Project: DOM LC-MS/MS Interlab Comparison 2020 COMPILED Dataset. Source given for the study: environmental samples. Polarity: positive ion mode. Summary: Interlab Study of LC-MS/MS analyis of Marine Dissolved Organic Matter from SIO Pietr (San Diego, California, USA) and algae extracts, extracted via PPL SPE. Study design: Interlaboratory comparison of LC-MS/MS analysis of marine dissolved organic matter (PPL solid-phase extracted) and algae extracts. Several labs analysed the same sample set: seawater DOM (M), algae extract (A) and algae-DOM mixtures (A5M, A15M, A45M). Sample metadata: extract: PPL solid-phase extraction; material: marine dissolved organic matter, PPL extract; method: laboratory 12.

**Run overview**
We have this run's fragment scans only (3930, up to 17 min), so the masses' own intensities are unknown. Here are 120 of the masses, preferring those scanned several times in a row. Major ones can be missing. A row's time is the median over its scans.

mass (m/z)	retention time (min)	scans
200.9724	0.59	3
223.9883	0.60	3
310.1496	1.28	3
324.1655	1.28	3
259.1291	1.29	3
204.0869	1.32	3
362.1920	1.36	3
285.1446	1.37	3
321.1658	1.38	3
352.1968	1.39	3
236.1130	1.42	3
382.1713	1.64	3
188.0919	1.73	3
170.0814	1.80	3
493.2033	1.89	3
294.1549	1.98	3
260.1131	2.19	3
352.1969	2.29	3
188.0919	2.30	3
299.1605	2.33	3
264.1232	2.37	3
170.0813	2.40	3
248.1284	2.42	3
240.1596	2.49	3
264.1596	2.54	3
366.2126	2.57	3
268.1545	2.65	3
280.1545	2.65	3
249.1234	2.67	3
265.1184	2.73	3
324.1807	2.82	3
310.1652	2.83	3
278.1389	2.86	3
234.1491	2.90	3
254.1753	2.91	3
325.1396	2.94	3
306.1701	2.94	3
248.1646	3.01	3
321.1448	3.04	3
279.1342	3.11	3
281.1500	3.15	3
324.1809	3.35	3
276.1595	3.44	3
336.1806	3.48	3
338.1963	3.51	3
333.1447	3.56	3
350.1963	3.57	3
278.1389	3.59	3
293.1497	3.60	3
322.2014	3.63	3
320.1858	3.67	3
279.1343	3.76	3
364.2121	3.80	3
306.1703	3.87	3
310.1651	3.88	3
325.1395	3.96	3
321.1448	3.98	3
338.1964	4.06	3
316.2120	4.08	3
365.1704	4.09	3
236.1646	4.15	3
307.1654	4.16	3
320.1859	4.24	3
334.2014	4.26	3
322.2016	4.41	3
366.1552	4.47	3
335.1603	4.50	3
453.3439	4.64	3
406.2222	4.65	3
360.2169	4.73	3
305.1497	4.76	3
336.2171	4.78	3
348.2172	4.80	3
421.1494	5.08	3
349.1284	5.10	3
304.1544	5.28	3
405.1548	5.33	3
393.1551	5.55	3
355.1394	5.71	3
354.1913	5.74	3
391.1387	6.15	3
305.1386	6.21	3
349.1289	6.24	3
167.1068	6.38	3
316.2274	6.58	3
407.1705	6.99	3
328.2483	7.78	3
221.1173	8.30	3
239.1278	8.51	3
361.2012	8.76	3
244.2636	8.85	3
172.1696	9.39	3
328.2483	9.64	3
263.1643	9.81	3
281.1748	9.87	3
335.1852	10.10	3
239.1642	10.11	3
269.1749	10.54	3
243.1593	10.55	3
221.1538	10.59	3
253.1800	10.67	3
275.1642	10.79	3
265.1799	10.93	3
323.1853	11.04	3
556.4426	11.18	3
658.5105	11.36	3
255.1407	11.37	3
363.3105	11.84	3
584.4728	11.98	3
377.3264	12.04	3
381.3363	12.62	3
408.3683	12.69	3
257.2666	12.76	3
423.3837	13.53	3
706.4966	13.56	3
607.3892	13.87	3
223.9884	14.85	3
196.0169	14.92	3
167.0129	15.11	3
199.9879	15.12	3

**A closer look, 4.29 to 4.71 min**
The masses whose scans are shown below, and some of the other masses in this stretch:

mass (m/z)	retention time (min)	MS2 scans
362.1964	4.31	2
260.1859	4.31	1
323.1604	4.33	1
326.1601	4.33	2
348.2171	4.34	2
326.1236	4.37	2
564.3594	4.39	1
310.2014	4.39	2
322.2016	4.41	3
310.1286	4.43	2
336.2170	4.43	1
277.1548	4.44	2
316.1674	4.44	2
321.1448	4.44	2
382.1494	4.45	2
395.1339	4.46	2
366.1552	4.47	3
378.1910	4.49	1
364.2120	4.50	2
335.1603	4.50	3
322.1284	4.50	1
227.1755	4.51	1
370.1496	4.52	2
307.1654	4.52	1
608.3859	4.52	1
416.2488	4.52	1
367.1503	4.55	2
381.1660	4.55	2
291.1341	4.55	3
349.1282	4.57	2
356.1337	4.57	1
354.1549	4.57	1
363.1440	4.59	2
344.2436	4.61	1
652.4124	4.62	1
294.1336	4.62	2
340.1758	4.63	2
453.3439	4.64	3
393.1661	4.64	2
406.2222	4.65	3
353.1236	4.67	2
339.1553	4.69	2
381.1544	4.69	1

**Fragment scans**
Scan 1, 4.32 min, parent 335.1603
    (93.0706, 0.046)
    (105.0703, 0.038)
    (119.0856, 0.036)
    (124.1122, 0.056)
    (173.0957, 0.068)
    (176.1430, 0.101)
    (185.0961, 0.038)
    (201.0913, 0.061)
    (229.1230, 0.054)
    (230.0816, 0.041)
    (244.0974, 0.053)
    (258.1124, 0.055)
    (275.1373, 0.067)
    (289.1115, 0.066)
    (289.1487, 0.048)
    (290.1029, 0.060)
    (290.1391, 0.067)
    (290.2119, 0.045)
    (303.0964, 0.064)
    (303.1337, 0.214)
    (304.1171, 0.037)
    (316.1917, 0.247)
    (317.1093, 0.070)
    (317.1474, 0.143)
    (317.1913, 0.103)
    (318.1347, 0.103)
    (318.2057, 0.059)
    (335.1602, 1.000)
Best ion formula, uncertain: C17H23N2O5+. This scan alone may not settle the call.

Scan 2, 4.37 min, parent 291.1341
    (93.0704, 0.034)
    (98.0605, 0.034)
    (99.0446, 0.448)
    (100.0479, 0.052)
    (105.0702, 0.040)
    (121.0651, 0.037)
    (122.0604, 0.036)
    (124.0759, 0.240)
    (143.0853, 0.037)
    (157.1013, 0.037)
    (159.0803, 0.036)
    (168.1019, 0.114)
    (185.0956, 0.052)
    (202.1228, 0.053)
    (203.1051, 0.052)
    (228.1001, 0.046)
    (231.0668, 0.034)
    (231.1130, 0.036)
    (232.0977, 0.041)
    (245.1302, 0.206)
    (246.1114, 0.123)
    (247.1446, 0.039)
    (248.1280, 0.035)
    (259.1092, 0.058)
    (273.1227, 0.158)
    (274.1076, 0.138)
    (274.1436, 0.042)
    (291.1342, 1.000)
Ion formula C15H19N2O4+; adduct and structure open. (p = 0.99).
Peak formulas, by exact mass:
93.0704 C7H9+ (C8H10N2O4 lost)
98.0605 C5H8NO+ (C10H11NO3 lost)
99.0446 C5H7O2+ (C10H12N2O2 lost)
105.0702 C8H9+ (C7H10N2O4 lost)
121.0651 C8H9O+ (C7H10N2O3 lost)
122.0604 C7H8NO+ (C8H11NO3 lost)
124.0759 C7H10NO+ (C8H9NO3 lost)
143.0853 C11H11+ (C4H8N2O4 lost)
157.1013 C12H13+ (C3H6N2O4 lost)
159.0803 C11H11O+ (C4H8N2O3 lost)
168.1019 C9H14NO2+ (C6H5NO2 lost)
202.1228 C13H16NO+ (C2H3NO3 lost)
231.0668 C13H11O4+ (C2H8N2 lost)
231.1130 C13H15N2O2+ (C2H4O2 lost)
232.0977 C13H14NO3+ (C2H5NO lost)
245.1302 C14H17N2O2+ (CH2O2 lost)
247.1446 C14H19N2O2+ (CO2 lost)
248.1280 C14H18NO3+ (HNCO lost)
259.1092 C14H15N2O3+ (CH4O lost)
274.1076 C15H16NO4+ (NH3 lost)
291.1342 C15H19N2O4+ precursor

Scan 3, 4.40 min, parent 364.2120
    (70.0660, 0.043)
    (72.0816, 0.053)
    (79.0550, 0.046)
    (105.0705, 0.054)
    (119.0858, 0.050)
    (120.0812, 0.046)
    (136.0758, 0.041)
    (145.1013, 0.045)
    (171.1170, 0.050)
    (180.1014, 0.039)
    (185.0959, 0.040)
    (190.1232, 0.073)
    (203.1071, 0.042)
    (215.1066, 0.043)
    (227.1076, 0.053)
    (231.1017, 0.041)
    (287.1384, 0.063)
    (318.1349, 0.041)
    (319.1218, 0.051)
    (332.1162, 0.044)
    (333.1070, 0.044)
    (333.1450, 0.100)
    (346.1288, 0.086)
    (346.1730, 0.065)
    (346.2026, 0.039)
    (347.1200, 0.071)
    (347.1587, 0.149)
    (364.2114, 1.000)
Best ion formula, uncertain: C20H30NO5+.

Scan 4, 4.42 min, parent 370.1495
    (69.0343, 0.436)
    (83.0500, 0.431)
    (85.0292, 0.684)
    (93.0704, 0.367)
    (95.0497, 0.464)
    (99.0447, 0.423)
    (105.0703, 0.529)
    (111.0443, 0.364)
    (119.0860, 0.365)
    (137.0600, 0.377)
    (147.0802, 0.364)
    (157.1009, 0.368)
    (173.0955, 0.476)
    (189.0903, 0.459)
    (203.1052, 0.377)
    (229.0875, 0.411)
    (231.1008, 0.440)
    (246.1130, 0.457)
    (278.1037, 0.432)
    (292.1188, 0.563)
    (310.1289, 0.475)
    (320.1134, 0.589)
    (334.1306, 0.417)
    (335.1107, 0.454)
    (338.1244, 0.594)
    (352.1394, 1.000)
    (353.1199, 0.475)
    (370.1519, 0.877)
Best ion formula, uncertain: C17H24NO8+. (p = 0.84).
Peak formulas, by exact mass:
69.0343 C4H5O+
83.0500 C5H7O+
85.0292 C4H5O2+
93.0704 C7H9+
95.0497 C6H7O+
99.0447 C5H7O2+
105.0703 C8H9+
111.0443 C6H7O2+
119.0860 C9H11+
137.0600 C8H9O2+
147.0802 C10H11O+
157.1009 C12H13+
229.0875 C14H13O3+
246.1130 C14H16NO3+ (C3H8O5 lost)
278.1037 C14H16NO5+ (C3H8O3 lost)
292.1188 C15H18NO5+ (C2H6O3 lost)
310.1289 C15H20NO6+ (C2H4O2 lost)
320.1134 C16H18NO6+
334.1306 C17H20NO6+ (2 H2O lost)
338.1244 C16H20NO7+ (CH4O lost)
352.1394 C17H22NO7+ (H2O lost)
370.1519 C17H24NO8+ precursor

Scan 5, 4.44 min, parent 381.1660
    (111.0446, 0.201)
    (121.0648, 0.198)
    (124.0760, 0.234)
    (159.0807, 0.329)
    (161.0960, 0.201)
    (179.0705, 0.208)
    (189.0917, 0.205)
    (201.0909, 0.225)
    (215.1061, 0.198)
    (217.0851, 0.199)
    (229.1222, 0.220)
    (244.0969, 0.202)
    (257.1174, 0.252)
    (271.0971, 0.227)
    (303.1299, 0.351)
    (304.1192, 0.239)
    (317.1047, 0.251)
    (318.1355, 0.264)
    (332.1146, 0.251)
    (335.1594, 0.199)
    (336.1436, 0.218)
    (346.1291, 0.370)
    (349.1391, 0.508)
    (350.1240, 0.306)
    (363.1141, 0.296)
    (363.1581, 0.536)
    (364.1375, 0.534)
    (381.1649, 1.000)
Ion formula C18H25N2O7+; adduct and structure open. (p = 0.95).
Peak formulas, by exact mass:
111.0446 C6H7O2+
121.0648 C8H9O+
124.0760 C7H10NO+
159.0807 C11H11O+
161.0960 C11H13O+
179.0705 C10H11O3+
189.0917 C12H13O2+ (C6H12N2O5 lost)
201.0909 C13H13O2+ (C5H12N2O5 lost)
229.1222 C15H17O2+ (C3H8N2O5 lost)
244.0969 C14H14NO3+ (C4H11NO4 lost)
257.1174 C16H17O3+ (C2H8N2O4 lost)
271.0971 C16H15O4+
304.1192 C16H18NO5+ (C2H7NO2 lost)
318.1355 C17H20NO5+ (CH5NO2 lost)
332.1146 C17H18NO6+
346.1291 C18H20NO6+ (H2O + NH3 lost)
350.1240 C17H20NO7+ (CH5N lost)
381.1649 C18H25N2O7+ precursor

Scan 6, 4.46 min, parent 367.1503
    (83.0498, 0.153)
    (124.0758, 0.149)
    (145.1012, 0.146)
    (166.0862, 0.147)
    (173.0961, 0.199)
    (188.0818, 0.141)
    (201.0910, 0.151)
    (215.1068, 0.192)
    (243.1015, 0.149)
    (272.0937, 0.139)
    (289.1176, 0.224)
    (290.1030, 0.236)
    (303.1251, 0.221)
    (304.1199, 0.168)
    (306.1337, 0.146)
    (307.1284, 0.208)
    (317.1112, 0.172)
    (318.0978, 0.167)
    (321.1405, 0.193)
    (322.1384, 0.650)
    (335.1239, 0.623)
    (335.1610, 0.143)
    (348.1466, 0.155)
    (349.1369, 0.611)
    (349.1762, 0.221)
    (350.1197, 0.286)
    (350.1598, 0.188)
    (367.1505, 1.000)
Best ion formula, uncertain: C17H23N2O7+. (p = 0.63).
Peak formulas, by exact mass:
83.0498 C5H7O+
124.0758 C7H10NO+
145.1012 C11H13+
166.0862 C9H12NO2+
173.0961 C12H13O+ (C5H10N2O6 lost)
201.0910 C13H13O2+ (C4H10N2O5 lost)
215.1068 C14H15O2+ (C3H8N2O5 lost)
243.1015 C15H15O3+ (C2H8N2O4 lost)
290.1030 C15H16NO5+ (C2H7NO2 lost)
304.1199 C16H18NO5+ (CH5NO2 lost)
306.1337 C16H20NO5+ (CH3NO2 lost)
318.0978 C16H16NO6+
335.1239 C16H19N2O6+ (CH4O lost)
367.1505 C17H23N2O7+ precursor

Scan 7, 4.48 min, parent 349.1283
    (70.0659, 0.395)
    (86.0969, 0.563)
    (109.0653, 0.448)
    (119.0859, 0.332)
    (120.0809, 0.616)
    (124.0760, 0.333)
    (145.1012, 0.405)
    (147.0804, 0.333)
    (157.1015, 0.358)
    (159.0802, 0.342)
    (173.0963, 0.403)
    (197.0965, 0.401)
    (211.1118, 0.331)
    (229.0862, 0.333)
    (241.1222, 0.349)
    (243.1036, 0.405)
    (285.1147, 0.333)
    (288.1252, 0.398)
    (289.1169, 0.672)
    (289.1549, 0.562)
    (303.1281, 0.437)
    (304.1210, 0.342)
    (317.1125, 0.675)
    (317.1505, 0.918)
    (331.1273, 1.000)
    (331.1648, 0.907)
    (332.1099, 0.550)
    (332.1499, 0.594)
Reads as metal adduct ion. (p = 0.52)

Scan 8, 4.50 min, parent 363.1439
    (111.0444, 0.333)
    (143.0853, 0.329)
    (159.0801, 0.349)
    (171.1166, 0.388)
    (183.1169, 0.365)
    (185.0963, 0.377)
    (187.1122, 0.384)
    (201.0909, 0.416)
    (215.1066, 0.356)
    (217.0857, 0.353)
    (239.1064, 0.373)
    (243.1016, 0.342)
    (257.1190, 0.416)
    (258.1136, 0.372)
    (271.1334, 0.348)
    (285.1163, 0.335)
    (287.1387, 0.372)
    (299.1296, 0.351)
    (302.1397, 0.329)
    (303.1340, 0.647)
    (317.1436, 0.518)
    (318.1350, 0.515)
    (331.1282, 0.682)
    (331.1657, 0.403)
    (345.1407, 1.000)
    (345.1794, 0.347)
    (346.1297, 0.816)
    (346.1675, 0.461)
Ion C19H23O7+, likely [M+H]+ of C19H22O7; structure open. (p = 0.98).
Peak formulas, by exact mass:
111.0444 C6H7O2+
143.0853 C11H11+
159.0801 C11H11O+
171.1166 C13H15+ (C6H8O7 lost)
183.1169 C14H15+ (C5H8O7 lost)
185.0963 C13H13O+ (C6H10O6 lost)
187.1122 C13H15O+ (C6H8O6 lost)
201.0909 C13H13O2+ (C6H10O5 lost)
215.1066 C14H15O2+ (C5H8O5 lost)
217.0857 C13H13O3+ (C6H10O4 lost)
243.1016 C15H15O3+ (C4H8O4 lost)
257.1190 C16H17O3+ (C3H6O4 lost)
271.1334 C17H19O3+ (C2H4O4 lost)
299.1296 C18H19O4+ (CH2O2 + H2O lost)

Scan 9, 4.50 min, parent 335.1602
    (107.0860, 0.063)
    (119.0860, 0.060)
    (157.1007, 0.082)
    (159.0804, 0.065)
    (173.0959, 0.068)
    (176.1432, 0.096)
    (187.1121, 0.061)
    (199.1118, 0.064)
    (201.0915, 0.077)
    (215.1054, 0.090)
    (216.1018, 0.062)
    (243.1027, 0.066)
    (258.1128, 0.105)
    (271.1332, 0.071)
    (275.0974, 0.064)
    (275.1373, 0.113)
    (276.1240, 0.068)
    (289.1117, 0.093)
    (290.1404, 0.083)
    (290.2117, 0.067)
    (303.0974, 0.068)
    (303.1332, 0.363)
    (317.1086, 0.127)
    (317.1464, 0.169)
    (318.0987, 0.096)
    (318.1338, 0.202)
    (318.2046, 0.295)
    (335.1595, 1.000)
Ion formula C17H23N2O5+; adduct and structure open. This ion alone may not settle the call.

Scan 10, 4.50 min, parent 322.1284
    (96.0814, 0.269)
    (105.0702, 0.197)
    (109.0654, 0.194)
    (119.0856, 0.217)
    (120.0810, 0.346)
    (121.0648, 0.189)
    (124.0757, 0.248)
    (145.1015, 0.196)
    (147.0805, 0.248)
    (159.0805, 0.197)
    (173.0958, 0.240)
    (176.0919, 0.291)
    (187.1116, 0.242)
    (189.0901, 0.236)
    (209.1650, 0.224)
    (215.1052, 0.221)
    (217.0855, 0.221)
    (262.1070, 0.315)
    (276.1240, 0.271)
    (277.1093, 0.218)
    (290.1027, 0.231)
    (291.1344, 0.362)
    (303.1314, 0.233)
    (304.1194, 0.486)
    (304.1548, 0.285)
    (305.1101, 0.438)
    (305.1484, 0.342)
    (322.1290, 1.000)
Best ion formula, uncertain: C16H20NO6+. (p = 0.72).
Peak formulas, by exact mass:
96.0814 C6H10N+
105.0702 C8H9+
109.0654 C7H9O+
119.0856 C9H11+
120.0810 C8H10N+
121.0648 C8H9O+
124.0757 C7H10NO+ (C9H10O5 lost)
145.1015 C11H13+ (C5H7NO6 lost)
147.0805 C10H11O+ (C6H9NO5 lost)
159.0805 C11H11O+ (C5H9NO5 lost)
173.0958 C12H13O+ (C4H7NO5 lost)
176.0919 C7H14NO4+ (C9H6O2 lost)
187.1116 C13H15O+ (C3H5NO5 lost)
276.1240 C15H18NO4+ (CH2O2 lost)
290.1027 C15H16NO5+ (CH4O lost)
304.1194 C16H18NO5+ (H2O lost)
322.1290 C16H20NO6+ precursor

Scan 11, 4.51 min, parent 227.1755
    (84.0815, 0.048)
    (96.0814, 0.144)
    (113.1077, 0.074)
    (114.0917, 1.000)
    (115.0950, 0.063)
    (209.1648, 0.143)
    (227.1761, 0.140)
Ion formula C12H23N2O2+; adduct and structure open. (p = 0.98).
Peak formulas, by exact mass:
84.0815 C5H10N+ (C7H13NO2 lost)
96.0814 C6H10N+ (C6H13NO2 lost)
113.1077 C6H13N2+ (C6H10O2 lost)
114.0917 C6H12NO+ (C6H11NO lost)
209.1648 C12H21N2O+ (H2O lost)
227.1761 C12H23N2O2+ precursor

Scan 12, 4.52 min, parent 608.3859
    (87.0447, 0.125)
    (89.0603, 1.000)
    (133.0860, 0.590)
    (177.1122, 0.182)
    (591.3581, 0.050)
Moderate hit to HO-PEG13-OH, C(COCCOCCOCCO)OCCOCCOCCOCCOCCOCCOCCOCCOCCO; C26H54O14 as [M+NH4]+. The formula is firmer than the structure.
Peak formulas, by exact mass:
87.0447 C4H7O2+
89.0603 C4H9O2+
177.1122 C8H17O4+

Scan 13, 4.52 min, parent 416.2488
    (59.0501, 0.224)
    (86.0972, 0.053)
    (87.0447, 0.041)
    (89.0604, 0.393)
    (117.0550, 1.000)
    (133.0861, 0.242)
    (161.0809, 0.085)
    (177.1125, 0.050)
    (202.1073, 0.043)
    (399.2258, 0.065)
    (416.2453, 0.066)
Tentatively COC(=O)COCCOCCOCCOCCOCCOCCOCCO (C17H34O10, [M+NH4]+). (p = 0.68). Class: Carboxylic acids and derivatives.
Peak formulas, by exact mass:
59.0501 C3H7O+
87.0447 C4H7O2+
89.0604 C4H9O2+
117.0550 C5H9O3+
161.0809 C7H13O4+
177.1125 C8H17O4+
202.1073 C9H16NO4+
Ranked candidates for C17H34O10 [M+NH4]+:
0.68 COC(=O)COCCOCCOCCOCCOCCOCCOCCO
0.04 O=C(O)CCOCCOCCOCCOCCOCCOCCOCCO
0.28 none of these

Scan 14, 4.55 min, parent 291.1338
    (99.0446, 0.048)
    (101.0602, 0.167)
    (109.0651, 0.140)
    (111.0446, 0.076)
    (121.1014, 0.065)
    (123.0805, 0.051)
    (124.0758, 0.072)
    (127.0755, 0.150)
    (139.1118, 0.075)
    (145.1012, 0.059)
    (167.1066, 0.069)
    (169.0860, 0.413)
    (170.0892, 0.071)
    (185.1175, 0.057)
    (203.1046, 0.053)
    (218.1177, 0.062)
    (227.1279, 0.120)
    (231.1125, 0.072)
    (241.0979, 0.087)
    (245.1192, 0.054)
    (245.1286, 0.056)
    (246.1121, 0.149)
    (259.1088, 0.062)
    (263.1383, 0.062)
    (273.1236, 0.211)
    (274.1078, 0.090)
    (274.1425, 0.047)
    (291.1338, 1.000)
Ion formula C15H19N2O4+; adduct and structure open. (p = 0.99).
Peak formulas, by exact mass:
99.0446 C5H7O2+ (C10H12N2O2 lost)
101.0602 C5H9O2+ (C10H10N2O2 lost)
109.0651 C7H9O+ (C8H10N2O3 lost)
111.0446 C6H7O2+ (C9H12N2O2 lost)
124.0758 C7H10NO+ (C8H9NO3 lost)
127.0755 C7H11O2+ (C8H8N2O2 lost)
139.1118 C9H15O+ (C6H4N2O3 lost)
145.1012 C11H13+ (C4H6N2O4 lost)
167.1066 C10H15O2+ (C5H4N2O2 lost)
169.0860 C9H13O3+ (C6H6N2O lost)
218.1177 C13H16NO2+ (C2H3NO2 lost)
241.0979 C14H13N2O2+
245.1286 C14H17N2O2+ (CH2O2 lost)
259.1088 C14H15N2O3+ (CH4O lost)
273.1236 C15H17N2O3+ (H2O lost)
274.1078 C15H16NO4+ (NH3 lost)
291.1338 C15H19N2O4+ precursor

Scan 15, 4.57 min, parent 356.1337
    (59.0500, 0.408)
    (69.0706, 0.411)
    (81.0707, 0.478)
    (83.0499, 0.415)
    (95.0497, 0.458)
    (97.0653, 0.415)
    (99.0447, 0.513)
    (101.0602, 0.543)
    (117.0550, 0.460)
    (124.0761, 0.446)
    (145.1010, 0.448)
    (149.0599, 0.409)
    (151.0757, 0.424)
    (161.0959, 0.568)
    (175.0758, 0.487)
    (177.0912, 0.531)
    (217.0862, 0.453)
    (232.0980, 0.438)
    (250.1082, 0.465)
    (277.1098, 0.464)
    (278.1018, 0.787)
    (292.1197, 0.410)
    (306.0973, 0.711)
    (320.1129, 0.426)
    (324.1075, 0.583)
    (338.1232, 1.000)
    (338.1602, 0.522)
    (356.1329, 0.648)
Best ion formula, uncertain: C16H22NO8+. This ion alone may not settle the call. (p = 0.52).
Peak formulas, by exact mass:
59.0500 C3H7O+
69.0706 C5H9+
81.0707 C6H9+
83.0499 C5H7O+
95.0497 C6H7O+
97.0653 C6H9O+
99.0447 C5H7O2+
101.0602 C5H9O2+
117.0550 C5H9O3+
124.0761 C7H10NO+
145.1010 C11H13+
149.0599 C9H9O2+
151.0757 C9H11O2+
161.0959 C11H13O+ (C5H9NO7 lost)
175.0758 C11H11O2+ (C5H11NO6 lost)
177.0912 C11H13O2+ (C5H9NO6 lost)
217.0862 C13H13O3+ (C3H9NO5 lost)
232.0980 C13H14NO3+ (C3H8O5 lost)
250.1082 C13H16NO4+ (C3H6O4 lost)
292.1197 C15H18NO5+ (CH2O2 + H2O lost)
306.0973 C15H16NO6+
320.1129 C16H18NO6+ (2 H2O lost)
356.1329 C16H22NO8+ precursor

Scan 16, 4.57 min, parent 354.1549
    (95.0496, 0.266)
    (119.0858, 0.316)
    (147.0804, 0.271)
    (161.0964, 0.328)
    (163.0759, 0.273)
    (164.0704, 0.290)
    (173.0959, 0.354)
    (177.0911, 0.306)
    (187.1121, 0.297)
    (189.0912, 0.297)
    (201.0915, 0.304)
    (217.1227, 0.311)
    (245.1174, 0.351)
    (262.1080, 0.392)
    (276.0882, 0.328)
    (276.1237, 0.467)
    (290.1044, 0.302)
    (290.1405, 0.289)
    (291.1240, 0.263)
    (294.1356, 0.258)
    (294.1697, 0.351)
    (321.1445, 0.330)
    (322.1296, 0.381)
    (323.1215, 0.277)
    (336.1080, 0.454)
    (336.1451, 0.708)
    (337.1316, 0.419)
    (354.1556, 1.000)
Ion formula C17H24NO7+; adduct and structure open. (p = 0.99).
Peak formulas, by exact mass:
95.0496 C6H7O+
119.0858 C9H11+
147.0804 C10H11O+
161.0964 C11H13O+ (C6H11NO6 lost)
163.0759 C10H11O2+ (C7H13NO5 lost)
164.0704 C9H10NO2+ (C8H14O5 lost)
173.0959 C12H13O+ (C5H11NO6 lost)
177.0911 C11H13O2+ (C6H11NO5 lost)
187.1121 C13H15O+ (C4H9NO6 lost)
189.0912 C12H13O2+ (C5H11NO5 lost)
201.0915 C13H13O2+ (C4H11NO5 lost)
217.1227 C14H17O2+ (C3H7NO5 lost)
245.1174 C15H17O3+ (C2H7NO4 lost)
262.1080 C14H16NO4+ (C3H8O3 lost)
276.0882 C14H14NO5+
276.1237 C15H18NO4+ (C2H6O3 lost)
290.1405 C16H20NO4+ (CH2O2 + H2O lost)
291.1240 C16H19O5+ (CH5NO2 lost)
294.1356 C15H20NO5+ (C2H4O2 lost)
322.1296 C16H20NO6+ (CH4O lost)
336.1451 C17H22NO6+ (H2O lost)
354.1556 C17H24NO7+ precursor

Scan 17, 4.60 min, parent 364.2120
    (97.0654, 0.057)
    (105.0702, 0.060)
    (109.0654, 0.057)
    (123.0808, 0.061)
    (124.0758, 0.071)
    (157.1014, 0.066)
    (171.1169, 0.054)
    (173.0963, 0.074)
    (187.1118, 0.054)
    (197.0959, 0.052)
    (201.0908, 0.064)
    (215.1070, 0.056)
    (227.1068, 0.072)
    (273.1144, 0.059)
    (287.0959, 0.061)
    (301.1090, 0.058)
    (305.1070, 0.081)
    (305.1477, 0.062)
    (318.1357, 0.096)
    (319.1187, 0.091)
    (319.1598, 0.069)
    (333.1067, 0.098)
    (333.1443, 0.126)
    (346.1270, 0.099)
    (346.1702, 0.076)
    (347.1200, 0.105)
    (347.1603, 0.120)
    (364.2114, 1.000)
Best ion formula, uncertain: C20H30NO5+.

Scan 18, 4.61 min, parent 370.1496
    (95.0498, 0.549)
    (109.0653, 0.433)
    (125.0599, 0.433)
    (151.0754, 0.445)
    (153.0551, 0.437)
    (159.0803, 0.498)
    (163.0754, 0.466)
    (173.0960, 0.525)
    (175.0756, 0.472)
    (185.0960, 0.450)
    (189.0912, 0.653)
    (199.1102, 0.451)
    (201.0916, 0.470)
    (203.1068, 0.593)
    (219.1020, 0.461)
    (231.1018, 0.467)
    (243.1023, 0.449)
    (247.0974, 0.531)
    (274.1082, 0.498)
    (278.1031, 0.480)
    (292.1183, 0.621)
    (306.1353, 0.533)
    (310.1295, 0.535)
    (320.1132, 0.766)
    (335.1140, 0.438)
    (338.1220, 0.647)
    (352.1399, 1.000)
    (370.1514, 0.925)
Ion formula C17H24NO8+; adduct and structure open. (p = 0.99).
Peak formulas, by exact mass:
95.0498 C6H7O+
109.0653 C7H9O+
125.0599 C7H9O2+
151.0754 C9H11O2+
153.0551 C8H9O3+
159.0803 C11H11O+
163.0754 C10H11O2+
173.0960 C12H13O+ (C5H11NO7 lost)
175.0756 C11H11O2+ (C6H13NO6 lost)
185.0960 C13H13O+ (C4H11NO7 lost)
189.0912 C12H13O2+ (C5H11NO6 lost)
201.0916 C13H13O2+ (C4H11NO6 lost)
203.1068 C13H15O2+ (C4H9NO6 lost)
219.1020 C13H15O3+ (C4H9NO5 lost)
231.1018 C14H15O3+ (C3H9NO5 lost)
243.1023 C15H15O3+
247.0974 C14H15O4+ (C3H9NO4 lost)
274.1082 C15H16NO4+
278.1031 C14H16NO5+ (C3H8O3 lost)
292.1183 C15H18NO5+ (C2H6O3 lost)
306.1353 C16H20NO5+ (CH2O2 + H2O lost)
310.1295 C15H20NO6+ (C2H4O2 lost)
320.1132 C16H18NO6+
335.1140 C17H19O7+ (H2O + NH3 lost)
352.1399 C17H22NO7+ (H2O lost)
370.1514 C17H24NO8+ precursor

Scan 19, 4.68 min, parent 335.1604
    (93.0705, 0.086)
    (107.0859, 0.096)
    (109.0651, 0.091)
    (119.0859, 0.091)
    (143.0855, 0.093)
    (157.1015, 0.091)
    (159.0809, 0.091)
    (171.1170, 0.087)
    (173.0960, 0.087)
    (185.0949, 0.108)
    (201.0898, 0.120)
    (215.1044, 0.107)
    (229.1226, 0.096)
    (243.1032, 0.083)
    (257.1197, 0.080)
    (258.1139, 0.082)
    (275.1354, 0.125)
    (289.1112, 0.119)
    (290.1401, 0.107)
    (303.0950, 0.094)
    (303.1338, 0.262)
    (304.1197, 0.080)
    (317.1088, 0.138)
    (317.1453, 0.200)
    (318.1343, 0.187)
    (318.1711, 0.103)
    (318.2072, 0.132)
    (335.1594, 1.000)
Best ion formula, uncertain: C17H23N2O5+. (p = 0.81).
Peak formulas, by exact mass:
93.0705 C7H9+
107.0859 C8H11+
109.0651 C7H9O+
119.0859 C9H11+
143.0855 C11H11+ (C6H12N2O5 lost)
157.1015 C12H13+ (C5H10N2O5 lost)
159.0809 C11H11O+ (C6H12N2O4 lost)
171.1170 C13H15+ (C4H8N2O5 lost)
173.0960 C12H13O+ (C5H10N2O4 lost)
229.1226 C15H17O2+ (C2H6N2O3 lost)
243.1032 C15H15O3+ (C2H8N2O2 lost)
258.1139 C15H16NO3+ (C2H7NO2 lost)
290.1401 C16H20NO4+ (CH3NO lost)
304.1197 C16H18NO5+ (CH5N lost)
318.1343 C17H20NO5+ (NH3 lost)
335.1594 C17H23N2O5+ precursor

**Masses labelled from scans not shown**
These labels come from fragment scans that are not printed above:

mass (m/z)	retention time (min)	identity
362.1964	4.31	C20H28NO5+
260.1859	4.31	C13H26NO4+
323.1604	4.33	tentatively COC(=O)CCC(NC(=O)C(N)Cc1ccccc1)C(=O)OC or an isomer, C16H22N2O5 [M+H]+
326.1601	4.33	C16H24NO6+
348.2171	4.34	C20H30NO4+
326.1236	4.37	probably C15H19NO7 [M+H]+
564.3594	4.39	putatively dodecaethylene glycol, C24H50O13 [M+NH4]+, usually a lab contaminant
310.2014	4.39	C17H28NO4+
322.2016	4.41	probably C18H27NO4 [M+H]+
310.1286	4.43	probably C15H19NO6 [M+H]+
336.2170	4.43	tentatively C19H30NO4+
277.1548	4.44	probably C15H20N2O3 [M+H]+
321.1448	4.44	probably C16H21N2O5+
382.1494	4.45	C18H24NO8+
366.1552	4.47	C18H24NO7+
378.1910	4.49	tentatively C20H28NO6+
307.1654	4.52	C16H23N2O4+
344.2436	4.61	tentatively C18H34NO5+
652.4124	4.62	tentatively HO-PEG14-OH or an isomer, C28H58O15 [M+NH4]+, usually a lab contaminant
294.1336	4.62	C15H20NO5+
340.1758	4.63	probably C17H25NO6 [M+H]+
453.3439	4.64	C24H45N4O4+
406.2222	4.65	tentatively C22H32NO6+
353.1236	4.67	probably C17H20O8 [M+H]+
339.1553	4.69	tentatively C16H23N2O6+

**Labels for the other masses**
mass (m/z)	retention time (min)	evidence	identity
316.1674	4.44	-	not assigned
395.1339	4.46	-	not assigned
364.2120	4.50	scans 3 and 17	tentatively C20H30NO5+
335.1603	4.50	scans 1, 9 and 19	tentatively C17H23N2O5+
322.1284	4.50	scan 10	tentatively C16H20NO6+
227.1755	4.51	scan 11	C12H23N2O2+
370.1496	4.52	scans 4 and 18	tentatively C17H24NO8+
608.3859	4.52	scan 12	tentatively HO-PEG13-OH or an isomer, C26H54O14 [M+NH4]+, usually a lab contaminant
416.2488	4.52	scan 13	tentatively COC(=O)COCCOCCOCCOCCOCCOCCOCCO, C17H34O10 [M+NH4]+, usually a lab contaminant
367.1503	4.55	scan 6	tentatively C17H23N2O7+
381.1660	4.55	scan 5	C18H25N2O7+
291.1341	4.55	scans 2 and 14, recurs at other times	C15H19N2O4+ (perhaps background, or a peak's tail)
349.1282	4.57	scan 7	probably a metal adduct ion
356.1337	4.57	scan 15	tentatively C16H22NO8+
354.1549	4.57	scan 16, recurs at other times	C17H24NO7+ (perhaps background, or a peak's tail)
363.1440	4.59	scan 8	probably C19H22O7 [M+H]+
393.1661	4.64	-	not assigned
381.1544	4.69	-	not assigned